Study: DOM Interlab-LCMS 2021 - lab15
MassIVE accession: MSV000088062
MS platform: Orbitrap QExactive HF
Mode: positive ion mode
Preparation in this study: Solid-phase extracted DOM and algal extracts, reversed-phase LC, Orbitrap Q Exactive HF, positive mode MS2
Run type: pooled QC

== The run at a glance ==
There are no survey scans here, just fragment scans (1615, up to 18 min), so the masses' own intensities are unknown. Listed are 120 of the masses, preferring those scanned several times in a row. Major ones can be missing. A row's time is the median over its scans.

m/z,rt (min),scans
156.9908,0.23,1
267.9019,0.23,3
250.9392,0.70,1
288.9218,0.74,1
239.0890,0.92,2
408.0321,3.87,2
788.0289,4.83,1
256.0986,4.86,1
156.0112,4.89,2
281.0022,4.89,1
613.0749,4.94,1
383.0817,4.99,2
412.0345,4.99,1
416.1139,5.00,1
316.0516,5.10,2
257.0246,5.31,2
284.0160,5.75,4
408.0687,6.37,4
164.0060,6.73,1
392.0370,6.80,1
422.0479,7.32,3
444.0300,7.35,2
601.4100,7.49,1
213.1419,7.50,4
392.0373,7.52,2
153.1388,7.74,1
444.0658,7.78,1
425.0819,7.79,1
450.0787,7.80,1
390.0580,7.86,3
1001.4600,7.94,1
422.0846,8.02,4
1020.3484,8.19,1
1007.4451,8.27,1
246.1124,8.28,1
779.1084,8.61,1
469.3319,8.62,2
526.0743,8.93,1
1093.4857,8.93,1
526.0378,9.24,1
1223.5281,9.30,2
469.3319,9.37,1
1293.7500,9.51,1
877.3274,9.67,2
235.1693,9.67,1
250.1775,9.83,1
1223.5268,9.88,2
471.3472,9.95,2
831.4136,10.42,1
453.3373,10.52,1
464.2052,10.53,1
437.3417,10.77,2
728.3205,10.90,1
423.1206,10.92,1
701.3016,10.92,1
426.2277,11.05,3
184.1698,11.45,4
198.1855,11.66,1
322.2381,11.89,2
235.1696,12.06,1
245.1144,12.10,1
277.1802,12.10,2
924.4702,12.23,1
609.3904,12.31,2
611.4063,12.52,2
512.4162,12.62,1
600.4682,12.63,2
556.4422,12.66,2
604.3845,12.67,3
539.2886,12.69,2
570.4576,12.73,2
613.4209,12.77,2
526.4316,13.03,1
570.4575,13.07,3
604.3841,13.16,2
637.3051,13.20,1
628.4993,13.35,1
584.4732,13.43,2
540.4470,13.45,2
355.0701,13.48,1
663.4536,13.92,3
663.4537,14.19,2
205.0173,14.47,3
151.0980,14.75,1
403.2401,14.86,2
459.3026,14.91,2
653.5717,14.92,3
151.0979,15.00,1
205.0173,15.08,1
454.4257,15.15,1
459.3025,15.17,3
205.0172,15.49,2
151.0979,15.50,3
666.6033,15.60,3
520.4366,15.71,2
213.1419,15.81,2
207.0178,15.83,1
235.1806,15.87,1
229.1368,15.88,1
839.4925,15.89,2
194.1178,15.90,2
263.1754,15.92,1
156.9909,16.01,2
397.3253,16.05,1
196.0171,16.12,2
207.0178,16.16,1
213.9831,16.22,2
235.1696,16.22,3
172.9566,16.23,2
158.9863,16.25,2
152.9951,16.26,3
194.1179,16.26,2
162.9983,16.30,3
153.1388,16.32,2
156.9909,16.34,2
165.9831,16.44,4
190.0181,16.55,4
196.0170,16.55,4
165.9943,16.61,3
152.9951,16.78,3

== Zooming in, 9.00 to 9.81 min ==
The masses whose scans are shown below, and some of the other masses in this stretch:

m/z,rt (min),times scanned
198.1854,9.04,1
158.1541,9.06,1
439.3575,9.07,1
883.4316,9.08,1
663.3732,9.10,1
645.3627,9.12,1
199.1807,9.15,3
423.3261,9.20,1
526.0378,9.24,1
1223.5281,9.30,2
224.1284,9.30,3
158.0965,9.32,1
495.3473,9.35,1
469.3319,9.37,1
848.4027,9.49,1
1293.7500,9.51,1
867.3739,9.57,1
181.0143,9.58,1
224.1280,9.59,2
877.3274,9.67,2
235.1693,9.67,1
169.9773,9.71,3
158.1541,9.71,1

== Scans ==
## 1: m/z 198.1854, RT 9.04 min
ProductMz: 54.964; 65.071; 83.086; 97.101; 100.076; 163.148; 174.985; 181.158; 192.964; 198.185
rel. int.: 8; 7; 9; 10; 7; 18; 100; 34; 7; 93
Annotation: Best ion formula, uncertain: C12H24NO+.

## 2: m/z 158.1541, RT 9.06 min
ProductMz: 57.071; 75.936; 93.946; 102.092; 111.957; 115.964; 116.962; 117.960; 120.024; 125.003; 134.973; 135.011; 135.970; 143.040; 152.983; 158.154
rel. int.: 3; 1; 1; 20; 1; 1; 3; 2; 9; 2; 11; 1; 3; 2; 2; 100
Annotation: C9H20NO+; most likely C9H19NO as [M+H]+. No structure assigned.

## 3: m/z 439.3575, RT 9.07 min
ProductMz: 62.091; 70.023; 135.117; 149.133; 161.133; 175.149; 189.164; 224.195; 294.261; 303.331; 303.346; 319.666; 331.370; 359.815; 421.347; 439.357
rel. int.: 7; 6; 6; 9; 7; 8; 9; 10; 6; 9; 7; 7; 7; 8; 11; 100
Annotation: Ion formula C30H47O2+; adduct and structure open.

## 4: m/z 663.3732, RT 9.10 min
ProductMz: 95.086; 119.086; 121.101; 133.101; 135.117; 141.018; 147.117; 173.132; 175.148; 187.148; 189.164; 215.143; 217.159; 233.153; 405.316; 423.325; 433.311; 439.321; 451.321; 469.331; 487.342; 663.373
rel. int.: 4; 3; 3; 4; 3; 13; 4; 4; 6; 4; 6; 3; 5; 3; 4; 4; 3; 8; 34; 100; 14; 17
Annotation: C36H55O11+; most likely C36H54O11 as [M+H]+. No structure assigned.

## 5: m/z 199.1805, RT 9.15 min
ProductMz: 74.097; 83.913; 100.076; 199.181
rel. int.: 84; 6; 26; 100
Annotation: C11H23N2O+; most likely C11H22N2O as [M+H]+. No structure assigned. Confidence 0.94.
Peaks: 199.181 precursor; 100.076 C5H10NO+; 74.097 C4H12N+
Possible structures for C11H22N2O [M+H]+ (probability): 3-cyclohexyl-1,1-diethylurea, CCN(CC)C(=O)NC1CCCCC1 (42%); other (58%)

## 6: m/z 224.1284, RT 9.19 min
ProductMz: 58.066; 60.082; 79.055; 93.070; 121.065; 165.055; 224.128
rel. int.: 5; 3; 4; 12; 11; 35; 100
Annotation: Ion formula C12H18NO3+; adduct and structure open. Confidence 1.00.
Peaks: 224.128 precursor; 165.055 C9H9O3+; 121.065 C8H9O+; 93.070 C7H9+; 79.055 C6H7+; 60.082 C3H10N+; 58.066 C3H8N+
Possible structures for C12H18NO3 [M]+ (probability): tyrosine betaine, C[N+](C)(C)C(Cc1ccc(O)cc1)C(=O)O (10%); C[N+](C)(C)CC(OC(=O)O)c1ccccc1 (in silico) (5%); other (85%)

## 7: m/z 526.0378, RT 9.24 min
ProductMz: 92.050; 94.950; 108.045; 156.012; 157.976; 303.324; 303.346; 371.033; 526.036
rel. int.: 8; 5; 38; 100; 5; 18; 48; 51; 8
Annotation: Small ions: 108.045 C6H6NO+, 92.050 C6H6N+.

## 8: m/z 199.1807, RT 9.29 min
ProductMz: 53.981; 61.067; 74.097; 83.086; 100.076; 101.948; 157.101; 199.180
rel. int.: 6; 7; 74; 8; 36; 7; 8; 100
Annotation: C11H23N2O+; most likely C11H22N2O as [M+H]+. No structure assigned. Confidence 0.93.
Peaks: 199.180 precursor; 100.076 C5H10NO+; 83.086 C6H11+; 74.097 C4H12N+
Possible structures for C11H22N2O [M+H]+ (probability): 3-cyclohexyl-1,1-diethylurea, CCN(CC)C(=O)NC1CCCCC1 (20%); other (80%)

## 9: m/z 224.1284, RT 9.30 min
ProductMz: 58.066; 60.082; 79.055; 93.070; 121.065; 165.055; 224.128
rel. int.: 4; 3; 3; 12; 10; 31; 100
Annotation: Ion formula C12H18NO3+; adduct and structure open. Confidence 1.00.
Peaks: 224.128 precursor; 165.055 C9H9O3+; 121.065 C8H9O+; 93.070 C7H9+; 79.055 C6H7+; 60.082 C3H10N+; 58.066 C3H8N+

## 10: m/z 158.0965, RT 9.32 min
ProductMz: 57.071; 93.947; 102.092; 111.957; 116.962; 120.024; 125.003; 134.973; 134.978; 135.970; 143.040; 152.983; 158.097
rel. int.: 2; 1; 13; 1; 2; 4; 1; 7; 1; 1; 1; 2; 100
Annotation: Small ions: 57.071 C4H9+.

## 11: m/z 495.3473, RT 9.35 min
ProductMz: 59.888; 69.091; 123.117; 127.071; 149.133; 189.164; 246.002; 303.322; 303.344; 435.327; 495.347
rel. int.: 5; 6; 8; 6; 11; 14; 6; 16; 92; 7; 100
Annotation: Small ions: 149.133 C11H17+, 123.117 C9H15+.

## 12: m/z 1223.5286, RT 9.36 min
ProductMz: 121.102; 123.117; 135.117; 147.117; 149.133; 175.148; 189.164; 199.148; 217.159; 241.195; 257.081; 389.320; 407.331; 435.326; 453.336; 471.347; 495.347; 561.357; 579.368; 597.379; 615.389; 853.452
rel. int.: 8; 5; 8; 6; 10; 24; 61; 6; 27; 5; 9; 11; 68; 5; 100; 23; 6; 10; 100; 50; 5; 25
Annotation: Small ions: 149.133 C11H17+, 147.117 C11H15+, 135.117 C10H15+, 123.117 C9H15+, 121.102 C9H13+.

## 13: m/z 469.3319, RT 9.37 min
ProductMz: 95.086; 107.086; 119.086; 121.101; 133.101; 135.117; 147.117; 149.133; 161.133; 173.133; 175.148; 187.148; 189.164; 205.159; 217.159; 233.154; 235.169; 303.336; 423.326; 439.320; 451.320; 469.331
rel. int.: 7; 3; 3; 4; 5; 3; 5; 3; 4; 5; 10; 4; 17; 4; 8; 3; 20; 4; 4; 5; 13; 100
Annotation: Ion formula C30H45O4+; adduct and structure open. Confidence 1.00. Class: Prenol lipids.
Peaks: 469.331 precursor; 423.326 C29H43O2+; 205.159 C14H21O+; 189.164 C14H21+; 187.148 C14H19+; 175.148 C13H19+; 173.133 C13H17+; 161.133 C12H17+; 149.133 C11H17+; 147.117 C11H15+; 135.117 C10H15+; 133.101 C10H13+; 121.101 C9H13+; 119.086 C9H11+; 107.086 C8H11+; 95.086 C7H11+

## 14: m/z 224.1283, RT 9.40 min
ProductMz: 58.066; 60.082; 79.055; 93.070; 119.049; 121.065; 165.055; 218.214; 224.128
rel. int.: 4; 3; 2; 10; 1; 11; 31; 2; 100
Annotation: Ion formula C12H18NO3+; adduct and structure open. Confidence 1.00.
Peaks: 224.128 precursor; 165.055 C9H9O3+; 121.065 C8H9O+; 93.070 C7H9+; 79.055 C6H7+; 60.082 C3H10N+; 58.066 C3H8N+
Possible structures for C12H18NO3 [M]+ (probability): tyrosine betaine, C[N+](C)(C)C(Cc1ccc(O)cc1)C(=O)O (10%); C[N+](C)(C)CC(OC(=O)O)c1ccccc1 (in silico) (5%); other (85%)

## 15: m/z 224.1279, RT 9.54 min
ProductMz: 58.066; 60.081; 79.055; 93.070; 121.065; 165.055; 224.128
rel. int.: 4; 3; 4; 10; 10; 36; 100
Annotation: Ion formula C12H18NO3+; adduct and structure open. Confidence 1.00.
Peaks: 224.128 precursor; 165.055 C9H9O3+; 121.065 C8H9O+; 93.070 C7H9+; 79.055 C6H7+; 60.081 C3H10N+; 58.066 C3H8N+
Possible structures for C12H18NO3 [M]+ (probability): tyrosine betaine, C[N+](C)(C)C(Cc1ccc(O)cc1)C(=O)O (10%); C[N+](C)(C)CC(OC(=O)O)c1ccccc1 (in silico) (5%); other (85%)

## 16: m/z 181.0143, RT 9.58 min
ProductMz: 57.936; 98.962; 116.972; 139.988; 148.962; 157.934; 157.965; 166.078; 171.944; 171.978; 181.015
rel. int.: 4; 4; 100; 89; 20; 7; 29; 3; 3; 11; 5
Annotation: Reads as inorganic or metal-containing ion. Confidence 0.80.

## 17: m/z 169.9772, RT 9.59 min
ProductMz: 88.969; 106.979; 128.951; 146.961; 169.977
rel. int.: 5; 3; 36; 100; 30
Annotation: Reads as inorganic or metal-containing ion. Confidence 0.80.

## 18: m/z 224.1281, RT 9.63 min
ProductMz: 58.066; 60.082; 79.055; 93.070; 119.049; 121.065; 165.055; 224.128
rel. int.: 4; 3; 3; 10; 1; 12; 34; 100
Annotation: Ion formula C12H18NO3+; adduct and structure open. Confidence 1.00.
Peaks: 224.128 precursor; 165.055 C9H9O3+; 121.065 C8H9O+; 93.070 C7H9+; 79.055 C6H7+; 60.082 C3H10N+; 58.066 C3H8N+

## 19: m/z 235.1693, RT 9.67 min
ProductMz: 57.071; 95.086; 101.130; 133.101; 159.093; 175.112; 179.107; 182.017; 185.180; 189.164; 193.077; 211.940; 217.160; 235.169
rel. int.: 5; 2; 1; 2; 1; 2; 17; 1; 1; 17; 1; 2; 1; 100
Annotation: C15H23O2+; most likely C15H22O2 as [M+H]+. No structure assigned. Confidence 0.96.
Peaks: 235.169 precursor; 217.160 C15H21O+; 189.164 C14H21+; 179.107 C11H15O2+; 175.112 C12H15O+; 133.101 C10H13+; 95.086 C7H11+; 57.071 C4H9+
Possible structures for C15H22O2 [M+H]+ (probability): 3,5-Di-tert-butylbenzoic acid, CC(C)(C)c1cc(C(=O)O)cc(C(C)(C)C)c1 (7%); 3-(4-tert-butylphenyl)-2,2-dimethylpropanoic acid, CC(C)(Cc1ccc(C(C)(C)C)cc1)C(=O)O (5%); 2-(4-tert-butyl-2,6-dimethylphenyl)propanoic acid, Cc1cc(C(C)(C)C)cc(C)c1C(C)C(=O)O (5%); CC1(C)CC2(C)CC=CC23C(C(=O)O)CCC13 (4%); other (79%)

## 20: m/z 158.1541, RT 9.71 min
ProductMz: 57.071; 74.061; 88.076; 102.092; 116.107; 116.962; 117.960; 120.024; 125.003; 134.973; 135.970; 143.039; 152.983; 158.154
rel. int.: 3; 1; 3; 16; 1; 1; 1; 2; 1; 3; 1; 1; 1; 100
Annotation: C9H20NO+; most likely C9H19NO as [M+H]+. No structure assigned. Confidence 0.92.
Peaks: 158.154 precursor; 116.107 C6H14NO+; 102.092 C5H12NO+; 88.076 C4H10NO+; 57.071 C4H9+
Possible structures for C9H19NO [M+H]+ (probability): N,N-dibutylformamide, CCCCN(C=O)CCCC (14%); N-(2-methylpropyl)pentanamide, CCCCC(=O)NCC(C)C (5%); other (81%)

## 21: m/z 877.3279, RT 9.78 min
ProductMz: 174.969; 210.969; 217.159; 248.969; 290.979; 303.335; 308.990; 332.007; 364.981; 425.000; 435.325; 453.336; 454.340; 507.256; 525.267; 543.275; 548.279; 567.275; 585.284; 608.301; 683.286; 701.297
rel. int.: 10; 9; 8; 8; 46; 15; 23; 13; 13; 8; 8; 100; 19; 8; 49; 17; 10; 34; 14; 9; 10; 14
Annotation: Losses from the precursor: C6H8O6 to 701.297.

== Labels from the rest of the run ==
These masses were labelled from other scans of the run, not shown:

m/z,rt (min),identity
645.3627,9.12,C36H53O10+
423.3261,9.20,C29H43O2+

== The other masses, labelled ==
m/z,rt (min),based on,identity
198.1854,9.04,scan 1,tentatively C12H24NO+
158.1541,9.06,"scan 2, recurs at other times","probably C9H19NO [M+H]+ (perhaps background, or a peak's tail)"
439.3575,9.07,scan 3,probably C30H47O2+
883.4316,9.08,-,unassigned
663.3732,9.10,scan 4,probably C36H54O11 [M+H]+
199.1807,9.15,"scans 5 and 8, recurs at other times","probably C11H22N2O [M+H]+ (perhaps background, or a peak's tail)"
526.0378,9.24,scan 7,unassigned
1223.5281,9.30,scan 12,unassigned
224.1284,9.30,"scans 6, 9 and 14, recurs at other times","C12H18NO3+ (perhaps background, or a peak's tail)"
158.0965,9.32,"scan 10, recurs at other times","unassigned (perhaps background, or a peak's tail)"
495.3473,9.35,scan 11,unassigned
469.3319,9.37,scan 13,C30H45O4+
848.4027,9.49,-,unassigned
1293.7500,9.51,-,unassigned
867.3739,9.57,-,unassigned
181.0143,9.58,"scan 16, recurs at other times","probably an inorganic or metal-containing ion (perhaps background, or a peak's tail)"
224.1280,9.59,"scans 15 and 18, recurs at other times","C12H18NO3+ (perhaps background, or a peak's tail)"
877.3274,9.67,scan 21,unassigned
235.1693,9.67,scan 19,probably C15H22O2 [M+H]+
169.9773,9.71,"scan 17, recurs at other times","probably an inorganic or metal-containing ion (perhaps background, or a peak's tail)"
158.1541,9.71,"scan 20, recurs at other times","probably C9H19NO [M+H]+ (perhaps background, or a peak's tail)"